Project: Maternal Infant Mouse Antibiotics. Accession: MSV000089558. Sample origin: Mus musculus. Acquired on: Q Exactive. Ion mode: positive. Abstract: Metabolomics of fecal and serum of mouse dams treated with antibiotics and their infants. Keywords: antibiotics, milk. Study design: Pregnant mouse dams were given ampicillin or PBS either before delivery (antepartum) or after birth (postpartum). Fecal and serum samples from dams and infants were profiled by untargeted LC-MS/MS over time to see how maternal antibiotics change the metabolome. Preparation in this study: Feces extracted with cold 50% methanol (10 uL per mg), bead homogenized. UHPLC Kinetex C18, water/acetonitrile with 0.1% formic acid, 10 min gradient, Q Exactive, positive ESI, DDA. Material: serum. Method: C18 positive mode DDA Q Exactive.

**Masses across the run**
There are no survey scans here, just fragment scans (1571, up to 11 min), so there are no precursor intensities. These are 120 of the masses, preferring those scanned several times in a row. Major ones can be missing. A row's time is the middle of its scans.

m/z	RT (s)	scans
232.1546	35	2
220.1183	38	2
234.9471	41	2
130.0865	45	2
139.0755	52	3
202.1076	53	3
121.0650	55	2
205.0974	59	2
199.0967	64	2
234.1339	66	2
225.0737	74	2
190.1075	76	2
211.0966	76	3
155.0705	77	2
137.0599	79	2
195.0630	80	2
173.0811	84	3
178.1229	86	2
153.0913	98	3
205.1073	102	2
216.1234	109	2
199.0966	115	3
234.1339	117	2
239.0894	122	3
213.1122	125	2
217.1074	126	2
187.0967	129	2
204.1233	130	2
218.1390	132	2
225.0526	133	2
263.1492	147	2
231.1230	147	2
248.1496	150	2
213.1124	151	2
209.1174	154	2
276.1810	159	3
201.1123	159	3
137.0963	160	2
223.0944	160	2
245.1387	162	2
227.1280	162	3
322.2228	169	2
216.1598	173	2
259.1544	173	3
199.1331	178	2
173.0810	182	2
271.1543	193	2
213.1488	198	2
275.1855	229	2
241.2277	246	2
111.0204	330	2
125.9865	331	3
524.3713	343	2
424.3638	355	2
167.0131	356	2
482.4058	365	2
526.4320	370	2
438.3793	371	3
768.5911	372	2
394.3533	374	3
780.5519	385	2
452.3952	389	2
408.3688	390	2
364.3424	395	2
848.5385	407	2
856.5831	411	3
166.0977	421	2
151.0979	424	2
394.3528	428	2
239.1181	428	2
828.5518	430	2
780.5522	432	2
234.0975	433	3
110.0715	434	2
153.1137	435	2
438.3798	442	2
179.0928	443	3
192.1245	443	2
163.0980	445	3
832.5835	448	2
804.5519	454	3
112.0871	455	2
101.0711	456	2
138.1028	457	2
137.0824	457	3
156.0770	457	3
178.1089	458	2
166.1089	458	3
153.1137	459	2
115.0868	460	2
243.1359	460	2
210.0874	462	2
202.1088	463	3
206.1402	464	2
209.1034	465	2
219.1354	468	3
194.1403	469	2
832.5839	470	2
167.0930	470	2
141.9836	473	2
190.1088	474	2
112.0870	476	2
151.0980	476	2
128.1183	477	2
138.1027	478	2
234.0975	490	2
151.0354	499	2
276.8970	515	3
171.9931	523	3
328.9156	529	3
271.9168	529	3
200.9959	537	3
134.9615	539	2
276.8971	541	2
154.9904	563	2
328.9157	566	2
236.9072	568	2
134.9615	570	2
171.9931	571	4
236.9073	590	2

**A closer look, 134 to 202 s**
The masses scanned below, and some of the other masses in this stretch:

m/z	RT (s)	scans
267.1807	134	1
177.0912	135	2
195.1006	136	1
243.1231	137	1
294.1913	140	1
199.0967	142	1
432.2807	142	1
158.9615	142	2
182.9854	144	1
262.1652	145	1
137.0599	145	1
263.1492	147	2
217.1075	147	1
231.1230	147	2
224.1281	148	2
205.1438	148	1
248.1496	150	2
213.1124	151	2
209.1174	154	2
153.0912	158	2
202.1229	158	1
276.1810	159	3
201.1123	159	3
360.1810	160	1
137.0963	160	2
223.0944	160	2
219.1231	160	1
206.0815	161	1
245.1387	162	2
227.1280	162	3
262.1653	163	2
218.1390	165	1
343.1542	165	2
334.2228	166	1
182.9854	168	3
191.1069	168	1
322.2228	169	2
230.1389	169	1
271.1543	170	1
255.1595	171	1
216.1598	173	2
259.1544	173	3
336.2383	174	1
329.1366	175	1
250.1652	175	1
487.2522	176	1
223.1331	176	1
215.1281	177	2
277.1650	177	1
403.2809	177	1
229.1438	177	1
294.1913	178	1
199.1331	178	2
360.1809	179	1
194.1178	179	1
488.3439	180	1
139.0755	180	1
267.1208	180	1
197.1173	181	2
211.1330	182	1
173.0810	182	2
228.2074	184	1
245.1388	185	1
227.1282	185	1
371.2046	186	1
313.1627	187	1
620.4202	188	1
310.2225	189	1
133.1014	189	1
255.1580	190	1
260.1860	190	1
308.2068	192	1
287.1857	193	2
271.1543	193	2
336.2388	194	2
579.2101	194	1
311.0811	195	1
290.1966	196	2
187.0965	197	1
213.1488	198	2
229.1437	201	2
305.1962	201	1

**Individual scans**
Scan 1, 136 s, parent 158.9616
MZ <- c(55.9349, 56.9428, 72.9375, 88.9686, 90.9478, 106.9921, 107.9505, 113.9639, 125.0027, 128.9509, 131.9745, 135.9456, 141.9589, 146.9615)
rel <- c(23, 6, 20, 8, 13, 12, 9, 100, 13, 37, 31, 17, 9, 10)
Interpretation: Likely salt cluster ion.

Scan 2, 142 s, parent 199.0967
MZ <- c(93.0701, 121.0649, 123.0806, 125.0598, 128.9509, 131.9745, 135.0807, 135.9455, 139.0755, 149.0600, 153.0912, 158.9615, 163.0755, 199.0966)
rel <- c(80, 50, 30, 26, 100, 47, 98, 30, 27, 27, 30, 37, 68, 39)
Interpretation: Likely formula C10H14O4 ([M+H]+, ion C10H15O4+).
Peak formulas, by exact mass: 93.0701 = C7H9+ | 121.0649 = C8H9O+ (loss of C2H6O3) | 123.0806 = C8H11O+ (loss of C2H4O3) | 125.0598 = C7H9O2+ (loss of C3H6O2) | 135.0807 = C9H11O+ (loss of CH2O2 + H2O) | 139.0755 = C8H11O2+ (loss of C2H4O2) | 149.0600 = C9H9O2+ | 153.0912 = C9H13O2+ (loss of CH2O2) | 163.0755 = C10H11O2+ (loss of 2 H2O) | 199.0966 = C10H15O4+ (precursor)

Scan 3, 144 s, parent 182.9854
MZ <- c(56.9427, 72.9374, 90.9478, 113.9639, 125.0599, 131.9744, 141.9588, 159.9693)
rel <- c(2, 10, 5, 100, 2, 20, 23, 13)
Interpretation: Likely inorganic or metal-containing ion.

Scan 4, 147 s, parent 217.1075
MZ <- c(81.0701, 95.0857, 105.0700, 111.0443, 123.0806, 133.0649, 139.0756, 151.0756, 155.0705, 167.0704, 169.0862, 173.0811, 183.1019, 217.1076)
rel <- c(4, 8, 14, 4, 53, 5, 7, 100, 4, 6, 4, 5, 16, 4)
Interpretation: Ion formula probably C10H17O5+.
Peak formulas, by exact mass: 95.0857 = C7H11+ | 105.0700 = C8H9+ | 111.0443 = C6H7O2+ | 123.0806 = C8H11O+ (loss of C2H6O4) | 133.0649 = C9H9O+ | 139.0756 = C8H11O2+ (loss of C2H6O3) | 151.0756 = C9H11O2+ | 167.0704 = C9H11O3+ | 169.0862 = C9H13O3+ (loss of CH4O2) | 173.0811 = C8H13O4+ (loss of C2H4O) | 217.1076 = C10H17O5+ (precursor)

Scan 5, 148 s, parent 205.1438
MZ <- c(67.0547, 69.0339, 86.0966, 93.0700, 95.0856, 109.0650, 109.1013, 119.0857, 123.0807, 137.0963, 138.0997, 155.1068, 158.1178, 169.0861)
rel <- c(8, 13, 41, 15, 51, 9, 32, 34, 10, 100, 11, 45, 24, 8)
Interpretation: Fragments with one fitting formula: 158.1178 C8H16NO2+, 86.0966 C5H12N+. Often a marker: 86.0966 (leucine or isoleucine immonium); isomers are possible.

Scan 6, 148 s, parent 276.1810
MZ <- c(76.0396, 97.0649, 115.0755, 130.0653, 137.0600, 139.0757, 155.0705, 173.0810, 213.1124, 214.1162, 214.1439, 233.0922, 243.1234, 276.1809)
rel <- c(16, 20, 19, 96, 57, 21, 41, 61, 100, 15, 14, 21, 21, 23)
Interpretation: Ion formula probably C13H26NO5+.
Peak formulas, by exact mass: 76.0396 = C2H6NO2+ | 97.0649 = C6H9O+ | 115.0755 = C6H11O2+ | 130.0653 = C9H8N+ | 137.0600 = C8H9O2+ | 139.0757 = C8H11O2+ | 173.0810 = C8H13O4+ | 213.1124 = C11H17O4+ | 214.1439 = C11H20NO3+ (loss of C2H6O2) | 276.1809 = C13H26NO5+ (precursor)

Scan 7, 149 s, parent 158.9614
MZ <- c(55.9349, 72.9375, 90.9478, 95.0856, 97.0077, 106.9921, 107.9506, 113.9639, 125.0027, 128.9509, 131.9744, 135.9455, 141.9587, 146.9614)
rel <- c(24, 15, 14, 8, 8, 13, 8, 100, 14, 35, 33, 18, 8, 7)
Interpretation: Likely salt cluster ion.

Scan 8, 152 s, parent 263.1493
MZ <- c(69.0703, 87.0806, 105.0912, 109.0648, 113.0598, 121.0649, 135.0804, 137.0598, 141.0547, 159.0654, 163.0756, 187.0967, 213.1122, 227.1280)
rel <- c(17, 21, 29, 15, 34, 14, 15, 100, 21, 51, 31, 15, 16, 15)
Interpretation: Likely formula C12H22O6 ([M+H]+, ion C12H23O6+). A better scan would help confirm this.
Peak formulas, by exact mass: 69.0703 = C5H9+ | 87.0806 = C5H11O+ | 105.0912 = C5H13O2+ | 109.0648 = C7H9O+ | 113.0598 = C6H9O2+ | 121.0649 = C8H9O+ | 135.0804 = C9H11O+ | 137.0598 = C8H9O2+ | 141.0547 = C7H9O3+ | 159.0654 = C7H11O4+ | 163.0756 = C10H11O2+ | 187.0967 = C9H15O4+ (loss of C3H8O2) | 213.1122 = C11H17O4+ | 227.1280 = C12H19O4+ (loss of 2 H2O)

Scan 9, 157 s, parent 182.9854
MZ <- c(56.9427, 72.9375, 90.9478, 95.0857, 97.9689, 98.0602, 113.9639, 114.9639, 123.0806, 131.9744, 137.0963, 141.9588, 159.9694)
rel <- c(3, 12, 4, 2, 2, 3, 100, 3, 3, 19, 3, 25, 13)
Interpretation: Likely inorganic or metal-containing ion.

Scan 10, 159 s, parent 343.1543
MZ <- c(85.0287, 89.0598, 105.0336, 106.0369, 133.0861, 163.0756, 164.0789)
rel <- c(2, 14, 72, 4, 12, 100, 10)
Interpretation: [M+H]+ of C20H22O5; best candidate, uncertain: Di(propylene glycol) dibenzoate, CC(COCC(C)OC(=O)c1ccccc1)OC(=O)c1ccccc1.
Peak formulas, by exact mass: 105.0336 = C7H5O+ | 163.0756 = C10H11O2+
Structure candidates for C20H22O5 [M+H]+, most likely first: 0.60 Di(propylene glycol) dibenzoate, CC(COCC(C)OC(=O)c1ccccc1)OC(=O)c1ccccc1 | 0.11 2-(2-benzoyloxypropoxy)propyl benzoate, CC(COC(=O)c1ccccc1)OCC(C)OC(=O)c1ccccc1 | 0.10 3-(3-benzoyloxypropoxy)propyl benzoate, O=C(OCCCOCCCOC(=O)c1ccccc1)c1ccccc1 | 0.09 2-(1-benzoyloxypropan-2-yloxy)propyl benzoate, CC(COC(=O)c1ccccc1)OC(C)COC(=O)c1ccccc1 | 0.10 something else

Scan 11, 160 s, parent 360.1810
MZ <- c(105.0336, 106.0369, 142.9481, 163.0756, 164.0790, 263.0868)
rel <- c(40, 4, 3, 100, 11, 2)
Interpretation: [M+NH4]+ of C20H22O5; best candidate, uncertain: Di(propylene glycol) dibenzoate, CC(COCC(C)OC(=O)c1ccccc1)OC(=O)c1ccccc1. Class: Benzene and substituted derivatives.
Peak formulas, by exact mass: 105.0336 = C7H5O+ | 163.0756 = C10H11O2+
Structure candidates for C20H22O5 [M+NH4]+, most likely first: 0.63 Di(propylene glycol) dibenzoate, CC(COCC(C)OC(=O)c1ccccc1)OC(=O)c1ccccc1 | 0.14 2-(2-benzoyloxypropoxy)propyl benzoate, CC(COC(=O)c1ccccc1)OCC(C)OC(=O)c1ccccc1 | 0.06 2-(1-benzoyloxypropan-2-yloxy)propyl benzoate, CC(COC(=O)c1ccccc1)OC(C)COC(=O)c1ccccc1 | 0.04 3-(3-benzoyloxypropoxy)propyl benzoate, O=C(OCCCOCCCOC(=O)c1ccccc1)c1ccccc1 | 0.13 something else

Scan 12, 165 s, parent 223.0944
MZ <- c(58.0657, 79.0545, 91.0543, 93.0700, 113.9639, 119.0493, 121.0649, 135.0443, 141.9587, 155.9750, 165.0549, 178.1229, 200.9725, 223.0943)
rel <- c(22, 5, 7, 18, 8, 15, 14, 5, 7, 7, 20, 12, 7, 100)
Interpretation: Likely formula C10H16O4 ([M+Na]+, ion C10H16NaO4+).

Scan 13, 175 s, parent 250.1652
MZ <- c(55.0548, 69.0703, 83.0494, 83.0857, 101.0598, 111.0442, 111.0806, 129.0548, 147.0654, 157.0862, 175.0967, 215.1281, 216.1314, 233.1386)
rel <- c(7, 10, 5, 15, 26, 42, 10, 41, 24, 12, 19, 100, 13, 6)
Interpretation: [M+NH4]+ of C11H20O5; best candidate, uncertain: neopentyl glycol adipate, CC(C)(CO)COC(=O)CCCCC(=O)O.
Peak formulas, by exact mass: 55.0548 = C4H7+ | 69.0703 = C5H9+ | 83.0494 = C5H7O+ | 83.0857 = C6H11+ | 101.0598 = C5H9O2+ | 111.0442 = C6H7O2+ | 111.0806 = C7H11O+ | 129.0548 = C6H9O3+ | 147.0654 = C6H11O4+ | 157.0862 = C8H13O3+ | 175.0967 = C8H15O4+ (loss of C3H9NO) | 215.1281 = C11H19O4+ (loss of H2O + NH3) | 233.1386 = C11H21O5+ (loss of NH3)
Structure candidates for C11H20O5 [M+NH4]+, most likely first: 0.64 neopentyl glycol adipate, CC(C)(CO)COC(=O)CCCCC(=O)O | 0.04 6-(2-hydroxypentoxy)-6-oxohexanoic acid, CCCC(O)COC(=O)CCCCC(=O)O | 0.04 6-(3-hydroxypentoxy)-6-oxohexanoic acid, CCC(O)CCOC(=O)CCCCC(=O)O | 0.03 6-(5-hydroxypentoxy)-6-oxohexanoic acid, O=C(O)CCCCC(=O)OCCCCCO | 0.25 something else

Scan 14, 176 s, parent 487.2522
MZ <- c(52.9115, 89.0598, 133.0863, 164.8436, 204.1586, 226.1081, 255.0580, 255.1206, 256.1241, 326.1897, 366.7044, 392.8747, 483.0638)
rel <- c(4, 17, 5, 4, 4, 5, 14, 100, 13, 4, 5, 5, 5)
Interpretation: Appears at about the same time as scan 13, and the two masses fit one molecule, C11H20O5, as [M+NH4]+ there and [2M+Na]+ here. [2M+Na]+ of C11H20O5; best candidate, uncertain: neopentyl glycol adipate, CC(C)(CO)COC(=O)CCCCC(=O)O. This ion alone may not settle the call.
Peak formulas, by exact mass: 89.0598 = C4H9O2+ | 133.0863 = C6H13O3+ | 255.1206 = C11H20NaO5+

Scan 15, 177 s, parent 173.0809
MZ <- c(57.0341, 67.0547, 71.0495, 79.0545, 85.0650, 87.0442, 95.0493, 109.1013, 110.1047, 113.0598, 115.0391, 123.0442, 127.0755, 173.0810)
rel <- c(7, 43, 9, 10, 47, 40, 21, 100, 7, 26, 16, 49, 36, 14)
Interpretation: The ion is C8H13O4+.
Peak formulas, by exact mass: 57.0341 = C3H5O+ | 67.0547 = C5H7+ | 71.0495 = C4H7O+ | 79.0545 = C6H7+ (loss of C2H6O4) | 85.0650 = C5H9O+ (loss of C3H4O3) | 87.0442 = C4H7O2+ (loss of C4H6O2) | 95.0493 = C6H7O+ (loss of C2H6O3) | 113.0598 = C6H9O2+ (loss of C2H4O2) | 115.0391 = C5H7O3+ (loss of C3H6O) | 123.0442 = C7H7O2+ | 127.0755 = C7H11O2+ (loss of CH2O2) | 173.0810 = C8H13O4+ (precursor)

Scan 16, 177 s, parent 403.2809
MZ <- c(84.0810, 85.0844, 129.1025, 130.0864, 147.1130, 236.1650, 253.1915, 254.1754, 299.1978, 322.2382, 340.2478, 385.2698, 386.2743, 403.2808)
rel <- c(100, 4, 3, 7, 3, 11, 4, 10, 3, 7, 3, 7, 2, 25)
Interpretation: Likely formula C20H38N2O6 ([M+H]+, ion C20H39N2O6+).
Peak formulas, by exact mass: 84.0810 = C5H10N+ | 130.0864 = C6H12NO2+ | 254.1754 = C14H24NO3+ | 322.2382 = C19H32NO3+ | 385.2698 = C20H37N2O5+ (loss of H2O) | 403.2808 = C20H39N2O6+ (precursor)

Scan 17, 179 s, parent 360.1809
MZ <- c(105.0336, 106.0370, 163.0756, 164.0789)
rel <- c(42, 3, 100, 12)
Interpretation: [M+NH4]+ of C20H22O5; best candidate, uncertain: Di(propylene glycol) dibenzoate, CC(COCC(C)OC(=O)c1ccccc1)OC(=O)c1ccccc1. Class: Benzene and substituted derivatives.
Peak formulas, by exact mass: 105.0336 = C7H5O+ | 163.0756 = C10H11O2+
Structure candidates for C20H22O5 [M+NH4]+, most likely first: 0.63 Di(propylene glycol) dibenzoate, CC(COCC(C)OC(=O)c1ccccc1)OC(=O)c1ccccc1 | 0.14 2-(2-benzoyloxypropoxy)propyl benzoate, CC(COC(=O)c1ccccc1)OCC(C)OC(=O)c1ccccc1 | 0.06 2-(1-benzoyloxypropan-2-yloxy)propyl benzoate, CC(COC(=O)c1ccccc1)OC(C)COC(=O)c1ccccc1 | 0.04 3-(3-benzoyloxypropoxy)propyl benzoate, O=C(OCCCOCCCOC(=O)c1ccccc1)c1ccccc1 | 0.13 something else

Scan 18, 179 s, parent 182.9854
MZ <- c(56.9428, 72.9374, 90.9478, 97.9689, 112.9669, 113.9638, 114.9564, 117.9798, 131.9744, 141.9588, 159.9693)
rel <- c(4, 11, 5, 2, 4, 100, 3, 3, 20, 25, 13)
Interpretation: Likely inorganic or metal-containing ion.

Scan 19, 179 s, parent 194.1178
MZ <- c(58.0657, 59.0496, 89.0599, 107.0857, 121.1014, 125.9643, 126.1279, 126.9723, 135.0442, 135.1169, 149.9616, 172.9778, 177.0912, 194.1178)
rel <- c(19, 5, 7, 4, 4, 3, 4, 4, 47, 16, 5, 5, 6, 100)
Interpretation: Ion formula probably C11H16NO2+.
Peak formulas, by exact mass: 58.0657 = C3H8N+ | 59.0496 = C3H7O+ | 107.0857 = C8H11+ (loss of C3H5NO2) | 121.1014 = C9H13+ (loss of C2H3NO2) | 135.0442 = C8H7O2+ (loss of C3H9N) | 135.1169 = C10H15+ (loss of CHNO2) | 177.0912 = C11H13O2+ (loss of NH3) | 194.1178 = C11H16NO2+ (precursor)
Structure candidates for C11H16NO2 [M]+, most likely first: 0.35 (3-carboxyphenyl)methyl-trimethylazanium, C[N+](C)(C)Cc1cccc(C(=O)O)c1 | 0.05 (4-carboxyphenyl)methyl-trimethylazanium, C[N+](C)(C)Cc1ccc(C(=O)O)cc1 | 0.60 something else

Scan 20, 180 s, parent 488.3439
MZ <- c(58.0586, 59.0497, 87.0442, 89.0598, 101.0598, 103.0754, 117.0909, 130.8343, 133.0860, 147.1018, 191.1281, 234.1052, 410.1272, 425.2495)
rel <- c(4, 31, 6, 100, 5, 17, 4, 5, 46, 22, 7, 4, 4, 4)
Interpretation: Likely formula C22H46O10 ([M+NH4]+, ion C22H50NO10+).
Peak formulas, by exact mass: 59.0497 = C3H7O+ | 87.0442 = C4H7O2+ | 89.0598 = C4H9O2+ | 101.0598 = C5H9O2+ | 103.0754 = C5H11O2+ | 117.0909 = C6H13O2+ | 133.0860 = C6H13O3+ | 147.1018 = C7H15O3+ | 191.1281 = C9H19O4+
Structure candidates for C22H46O10 [M+NH4]+, most likely first: 0.28 CCCOCCOCCOCCOCCOCCOCCOCCOCCOCCOC | 0.11 COCCOCCOCCOCCOCCOCCOCCOCCOCCOC(C)C | 0.61 something else

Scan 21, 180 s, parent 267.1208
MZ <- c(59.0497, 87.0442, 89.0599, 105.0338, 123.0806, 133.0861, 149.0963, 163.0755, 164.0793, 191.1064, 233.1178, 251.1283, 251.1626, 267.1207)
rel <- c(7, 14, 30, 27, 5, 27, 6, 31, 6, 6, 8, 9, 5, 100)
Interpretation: The ion is C12H20NaO5+. This ion alone may not settle the call.
Peak formulas, by exact mass: 59.0497 = C3H7O+ | 87.0442 = C4H7O2+ | 89.0599 = C4H9O2+ | 105.0338 = C7H5O+ | 123.0806 = C8H11O+ | 133.0861 = C6H13O3+ | 149.0963 = C10H13O+ | 163.0755 = C10H11O2+ | 191.1064 = C12H15O2+ | 267.1207 = C12H20NaO5+ (precursor)

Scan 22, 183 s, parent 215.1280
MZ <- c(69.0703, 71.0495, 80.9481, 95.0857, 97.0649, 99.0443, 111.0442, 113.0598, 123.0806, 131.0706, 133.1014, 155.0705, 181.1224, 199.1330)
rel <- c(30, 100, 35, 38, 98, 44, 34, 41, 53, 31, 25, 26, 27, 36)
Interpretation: Appears at about the same time as scan 13, and together they fit one molecule, C11H20O5, as [M+NH4]+ there and [M+H-H2O]+ here. The ion is then C11H19O4+.
Peak formulas, by exact mass: 69.0703 = C5H9+ | 71.0495 = C4H7O+ | 95.0857 = C7H11+ | 97.0649 = C6H9O+ | 99.0443 = C5H7O2+ | 111.0442 = C6H7O2+ | 113.0598 = C6H9O2+ | 123.0806 = C8H11O+ (loss of C3H8O3) | 131.0706 = C6H11O3+ (loss of C5H8O) | 133.1014 = C10H13+ | 155.0705 = C8H11O3+ (loss of C3H8O)

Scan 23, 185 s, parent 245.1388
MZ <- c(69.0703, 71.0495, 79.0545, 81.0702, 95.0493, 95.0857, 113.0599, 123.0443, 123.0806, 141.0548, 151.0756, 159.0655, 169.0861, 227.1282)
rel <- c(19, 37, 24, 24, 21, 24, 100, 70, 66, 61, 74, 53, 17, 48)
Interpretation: Likely formula C12H20O5 ([M+H]+, ion C12H21O5+).
Peak formulas, by exact mass: 69.0703 = C5H9+ | 71.0495 = C4H7O+ | 79.0545 = C6H7+ | 81.0702 = C6H9+ | 95.0493 = C6H7O+ | 95.0857 = C7H11+ | 113.0599 = C6H9O2+ | 123.0443 = C7H7O2+ | 123.0806 = C8H11O+ | 141.0548 = C7H9O3+ | 151.0756 = C9H11O2+ | 159.0655 = C7H11O4+ (loss of C5H10O) | 169.0861 = C9H13O3+ (loss of C3H8O2) | 227.1282 = C12H19O4+ (loss of H2O)

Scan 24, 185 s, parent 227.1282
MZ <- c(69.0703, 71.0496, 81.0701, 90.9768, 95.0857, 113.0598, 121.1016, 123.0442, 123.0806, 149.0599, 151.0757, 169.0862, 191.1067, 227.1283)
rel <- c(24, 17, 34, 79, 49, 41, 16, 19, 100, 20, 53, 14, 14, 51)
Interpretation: Comes out with scan 23, and the two masses fit one molecule, C12H20O5, as [M+H]+ there and [M+H-H2O]+ here. The ion is then C12H19O4+.
Peak formulas, by exact mass: 69.0703 = C5H9+ | 71.0496 = C4H7O+ | 81.0701 = C6H9+ | 95.0857 = C7H11+ | 113.0598 = C6H9O2+ | 121.1016 = C9H13+ | 123.0442 = C7H7O2+ | 123.0806 = C8H11O+ | 149.0599 = C9H9O2+ | 151.0757 = C9H11O2+ (loss of C3H8O2) | 169.0862 = C9H13O3+ (loss of C3H6O) | 191.1067 = C12H15O2+ (loss of 2 H2O) | 227.1283 = C12H19O4+ (precursor)
Structure candidates for C12H18O4 [M+H]+, most likely first: 0.10 bis(prop-2-enyl) hexanedioate, C=CCOC(=O)CCCCC(=O)OCC=C | 0.90 something else

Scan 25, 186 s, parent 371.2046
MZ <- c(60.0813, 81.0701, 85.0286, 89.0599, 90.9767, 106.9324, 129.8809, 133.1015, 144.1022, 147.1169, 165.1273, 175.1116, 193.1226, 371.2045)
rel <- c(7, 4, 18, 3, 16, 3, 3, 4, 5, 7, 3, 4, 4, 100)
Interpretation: Fragments with one fitting formula: 165.1273 C11H17O+, 147.1169 C11H15+, 144.1022 C7H14NO2+, 133.1015 C10H13+, 89.0599 C4H9O2+, 85.0286 C4H5O2+, 81.0701 C6H9+, 60.0813 C3H10N+. Often a marker: 89.0599 (polyethylene glycol unit), 85.0286 (the acylcarnitine marker); isomers are possible.

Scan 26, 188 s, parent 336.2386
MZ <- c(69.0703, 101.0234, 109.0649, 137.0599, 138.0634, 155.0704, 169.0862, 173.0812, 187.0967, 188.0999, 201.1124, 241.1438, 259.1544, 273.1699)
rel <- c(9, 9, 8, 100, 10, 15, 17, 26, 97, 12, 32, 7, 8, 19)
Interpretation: Likely formula C16H30O6 ([M+NH4]+, ion C16H34NO6+). A better scan would help confirm this.
Peak formulas, by exact mass: 69.0703 = C5H9+ | 101.0234 = C4H5O3+ | 109.0649 = C7H9O+ | 137.0599 = C8H9O2+ | 155.0704 = C8H11O3+ | 169.0862 = C9H13O3+ | 173.0812 = C8H13O4+ | 241.1438 = C13H21O4+ | 259.1544 = C13H23O5+ | 273.1699 = C14H25O5+
Structure candidates for C16H30O6 [M+NH4]+, most likely first: 0.11 7,8-dihydroxyhexadecanedioic acid, O=C(O)CCCCCCCC(O)C(O)CCCCCC(=O)O | 0.89 something else

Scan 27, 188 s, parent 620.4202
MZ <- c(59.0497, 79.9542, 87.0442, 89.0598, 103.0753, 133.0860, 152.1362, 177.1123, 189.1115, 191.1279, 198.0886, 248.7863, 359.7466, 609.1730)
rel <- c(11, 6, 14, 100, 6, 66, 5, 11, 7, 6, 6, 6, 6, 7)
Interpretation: Likely formula C28H58O13 ([M+NH4]+, ion C28H62NO13+). Class: Organooxygen compounds.
Peak formulas, by exact mass: 59.0497 = C3H7O+ | 87.0442 = C4H7O2+ | 89.0598 = C4H9O2+ | 103.0753 = C5H11O2+ | 133.0860 = C6H13O3+ | 177.1123 = C8H17O4+ | 189.1115 = C9H17O4+ | 191.1279 = C9H19O4+

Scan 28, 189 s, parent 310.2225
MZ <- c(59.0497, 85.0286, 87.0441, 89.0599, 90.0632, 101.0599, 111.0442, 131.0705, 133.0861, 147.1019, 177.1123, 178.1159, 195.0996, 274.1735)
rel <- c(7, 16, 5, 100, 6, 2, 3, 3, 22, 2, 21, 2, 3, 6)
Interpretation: The ion is C14H32NO6+.
Peak formulas, by exact mass: 59.0497 = C3H7O+ | 85.0286 = C4H5O2+ | 87.0441 = C4H7O2+ | 89.0599 = C4H9O2+ | 133.0861 = C6H13O3+ | 177.1123 = C8H17O4+

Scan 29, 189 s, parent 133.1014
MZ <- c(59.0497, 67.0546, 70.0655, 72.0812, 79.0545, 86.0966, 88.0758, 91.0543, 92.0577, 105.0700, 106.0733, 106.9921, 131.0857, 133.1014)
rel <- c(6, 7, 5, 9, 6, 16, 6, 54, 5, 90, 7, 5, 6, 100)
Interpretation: Neutral losses: C2H4 to 105.0700, C3H6 to 91.0543. Fragments with one fitting formula: 131.0857 C10H11+, 105.0700 C8H9+, 91.0543 C7H7+, 79.0545 C6H7+, 67.0546 C5H7+. Often a marker: 91.0543 (benzyl or tropylium); isomers are possible.

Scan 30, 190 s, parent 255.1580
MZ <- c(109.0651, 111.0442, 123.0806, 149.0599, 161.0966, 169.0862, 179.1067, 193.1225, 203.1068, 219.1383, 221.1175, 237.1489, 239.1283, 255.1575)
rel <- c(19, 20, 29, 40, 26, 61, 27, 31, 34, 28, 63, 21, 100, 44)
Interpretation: Fragments with one fitting formula: 169.0862 C9H13O3+, 123.0806 C8H11O+, 111.0442 C6H7O2+, 109.0651 C7H9O+.

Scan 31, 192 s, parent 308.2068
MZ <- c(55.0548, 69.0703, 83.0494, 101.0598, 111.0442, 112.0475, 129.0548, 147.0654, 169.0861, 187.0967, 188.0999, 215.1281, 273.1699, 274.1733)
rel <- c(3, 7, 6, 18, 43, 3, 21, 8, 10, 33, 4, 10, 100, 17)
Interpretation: Likely formula C14H26O6 ([M+NH4]+, ion C14H30NO6+).
Peak formulas, by exact mass: 69.0703 = C5H9+ | 83.0494 = C5H7O+ | 101.0598 = C5H9O2+ | 111.0442 = C6H7O2+ | 129.0548 = C6H9O3+ | 147.0654 = C6H11O4+ | 169.0861 = C9H13O3+ | 215.1281 = C11H19O4+ | 273.1699 = C14H25O5+ (loss of H2O + NH3)

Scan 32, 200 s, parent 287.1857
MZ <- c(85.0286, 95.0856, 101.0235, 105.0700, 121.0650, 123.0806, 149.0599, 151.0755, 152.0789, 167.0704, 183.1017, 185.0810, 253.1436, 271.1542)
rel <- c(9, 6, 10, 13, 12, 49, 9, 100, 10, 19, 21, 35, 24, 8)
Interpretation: Ion formula probably C15H27O5+.
Peak formulas, by exact mass: 85.0286 = C4H5O2+ | 95.0856 = C7H11+ | 101.0235 = C4H5O3+ | 105.0700 = C8H9+ | 121.0650 = C8H9O+ | 123.0806 = C8H11O+ | 149.0599 = C9H9O2+ | 151.0755 = C9H11O2+ | 183.1017 = C10H15O3+ | 185.0810 = C9H13O4+ | 253.1436 = C14H21O4+ | 271.1542 = C14H23O5+ (loss of CH4)

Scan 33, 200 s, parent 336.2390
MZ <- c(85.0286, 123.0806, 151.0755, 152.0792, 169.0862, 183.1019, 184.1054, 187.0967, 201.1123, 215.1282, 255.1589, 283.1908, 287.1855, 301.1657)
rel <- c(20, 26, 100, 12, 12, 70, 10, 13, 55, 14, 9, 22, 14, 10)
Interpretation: Ion formula probably C16H34NO6+. A better scan would help confirm this.
Peak formulas, by exact mass: 85.0286 = C4H5O2+ | 123.0806 = C8H11O+ | 151.0755 = C9H11O2+ | 169.0862 = C9H13O3+ | 183.1019 = C10H15O3+ | 255.1589 = C14H23O4+ | 283.1908 = C16H27O4+ (loss of 2 H2O + NH3) | 287.1855 = C15H27O5+

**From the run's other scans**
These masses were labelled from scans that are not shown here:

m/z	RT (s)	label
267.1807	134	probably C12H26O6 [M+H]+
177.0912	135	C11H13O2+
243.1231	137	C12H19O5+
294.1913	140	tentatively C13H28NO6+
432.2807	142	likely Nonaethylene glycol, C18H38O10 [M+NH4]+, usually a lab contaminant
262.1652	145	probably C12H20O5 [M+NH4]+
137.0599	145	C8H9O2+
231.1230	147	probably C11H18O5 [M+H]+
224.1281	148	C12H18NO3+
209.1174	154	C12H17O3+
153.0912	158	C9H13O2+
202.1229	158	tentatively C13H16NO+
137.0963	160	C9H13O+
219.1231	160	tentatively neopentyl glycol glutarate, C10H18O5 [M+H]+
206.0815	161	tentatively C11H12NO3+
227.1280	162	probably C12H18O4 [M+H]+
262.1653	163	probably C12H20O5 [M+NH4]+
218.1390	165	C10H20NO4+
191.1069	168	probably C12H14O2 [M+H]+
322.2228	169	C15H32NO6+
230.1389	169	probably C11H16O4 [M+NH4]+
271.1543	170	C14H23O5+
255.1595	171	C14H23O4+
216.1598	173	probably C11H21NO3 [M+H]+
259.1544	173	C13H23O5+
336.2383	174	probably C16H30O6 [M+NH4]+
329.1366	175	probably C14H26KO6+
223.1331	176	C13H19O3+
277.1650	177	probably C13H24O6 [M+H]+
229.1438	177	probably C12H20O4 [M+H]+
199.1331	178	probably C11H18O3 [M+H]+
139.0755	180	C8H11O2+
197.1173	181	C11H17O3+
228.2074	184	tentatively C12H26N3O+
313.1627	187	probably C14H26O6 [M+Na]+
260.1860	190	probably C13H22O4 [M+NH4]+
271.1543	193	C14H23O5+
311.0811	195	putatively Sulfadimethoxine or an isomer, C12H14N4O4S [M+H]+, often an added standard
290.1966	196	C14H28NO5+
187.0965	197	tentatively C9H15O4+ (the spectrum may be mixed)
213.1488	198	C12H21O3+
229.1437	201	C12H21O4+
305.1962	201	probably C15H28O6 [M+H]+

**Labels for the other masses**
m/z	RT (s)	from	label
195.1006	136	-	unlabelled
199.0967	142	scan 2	probably C10H14O4 [M+H]+
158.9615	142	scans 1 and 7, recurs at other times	probably a salt cluster ion (perhaps background, or a peak's tail)
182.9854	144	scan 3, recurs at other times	probably an inorganic or metal-containing ion (perhaps background, or a peak's tail)
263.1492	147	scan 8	probably C12H22O6 [M+H]+
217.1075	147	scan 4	tentatively C10H17O5+
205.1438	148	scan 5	unlabelled
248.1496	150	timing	probably [M+NH4]+ of the molecule that gives 231.1230 (C11H18O5)
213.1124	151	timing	probably [M+H-H2O]+ of the molecule that gives 231.1230 (C11H18O5)
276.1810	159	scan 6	tentatively C13H26NO5+
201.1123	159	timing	probably [M+H-H2O]+ of the molecule that gives 219.1231 (tentatively neopentyl glycol glutarate)
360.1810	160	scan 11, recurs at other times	tentatively Di(propylene glycol) dibenzoate, C20H22O5 [M+NH4]+, usually a lab contaminant (perhaps background, or a peak's tail)
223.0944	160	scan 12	probably C10H16O4 [M+Na]+
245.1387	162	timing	probably [M+H]+ of the molecule that gives 262.1653 (C12H20O5)
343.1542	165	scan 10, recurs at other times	tentatively Di(propylene glycol) dibenzoate, C20H22O5 [M+H]+, usually a lab contaminant (perhaps background, or a peak's tail)
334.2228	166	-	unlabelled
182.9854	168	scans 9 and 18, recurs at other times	probably an inorganic or metal-containing ion (perhaps background, or a peak's tail)
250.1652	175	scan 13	tentatively neopentyl glycol adipate, C11H20O5 [M+NH4]+, usually a lab contaminant
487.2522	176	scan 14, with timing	probably [2M+Na]+ of the molecule that gives 250.1652 (tentatively neopentyl glycol adipate), usually a lab contaminant
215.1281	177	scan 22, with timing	probably [M+H-H2O]+ of the molecule that gives 250.1652 (tentatively neopentyl glycol adipate), usually a lab contaminant
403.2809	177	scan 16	probably C20H38N2O6 [M+H]+
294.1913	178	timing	probably [M+NH4]+ of the molecule that gives 277.1650 (C13H24O6)
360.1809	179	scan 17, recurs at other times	tentatively Di(propylene glycol) dibenzoate, C20H22O5 [M+NH4]+, usually a lab contaminant (perhaps background, or a peak's tail)
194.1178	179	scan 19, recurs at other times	tentatively C11H16NO2+ (perhaps background, or a peak's tail)
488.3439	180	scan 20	probably C22H46O10 [M+NH4]+
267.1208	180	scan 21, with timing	probably [M+Na]+ of the molecule that gives 245.1388 (C12H20O5)
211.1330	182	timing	probably [M+H-H2O]+ of the molecule that gives 229.1438 (C12H20O4)
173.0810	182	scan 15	C8H13O4+
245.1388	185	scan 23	probably C12H20O5 [M+H]+
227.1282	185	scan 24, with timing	probably [M+H-H2O]+ of the molecule that gives 245.1388 (C12H20O5)
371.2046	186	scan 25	unlabelled
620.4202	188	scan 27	probably C28H58O13 [M+NH4]+
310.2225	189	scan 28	C14H32NO6+
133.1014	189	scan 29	unlabelled
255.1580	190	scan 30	unlabelled
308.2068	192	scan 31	probably C14H26O6 [M+NH4]+
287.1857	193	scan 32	tentatively C15H27O5+
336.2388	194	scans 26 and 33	probably C16H30O6 [M+NH4]+
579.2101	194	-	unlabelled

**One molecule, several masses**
- At 147 s, 3 masses probably come from one molecule, C11H18O5: 231.1230 [M+H]+, 248.1496 [M+NH4]+ and 213.1124 [M+H-H2O]+.
- At 160 s, 2 masses probably come from one molecule, tentatively neopentyl glycol glutarate (C10H18O5): 219.1231 [M+H]+ and 201.1123 [M+H-H2O]+.
- At 163 s, 2 masses probably come from one molecule, C12H20O5: 262.1653 [M+NH4]+ and 245.1387 [M+H]+.
- At 175 s, 3 masses probably come from one molecule, tentatively neopentyl glycol adipate (C11H20O5), usually a lab contaminant: 250.1652 [M+NH4]+, 215.1281 [M+H-H2O]+ and 487.2522 [2M+Na]+.
- At 177 s, 2 masses probably come from one molecule, C13H24O6: 277.1650 [M+H]+ and 294.1913 [M+NH4]+.
- At 177 s, 2 masses probably come from one molecule, C12H20O4: 229.1438 [M+H]+ and 211.1330 [M+H-H2O]+.
- At 185 s, 3 masses probably come from one molecule, C12H20O5: 245.1388 [M+H]+, 267.1208 [M+Na]+ and 227.1282 [M+H-H2O]+.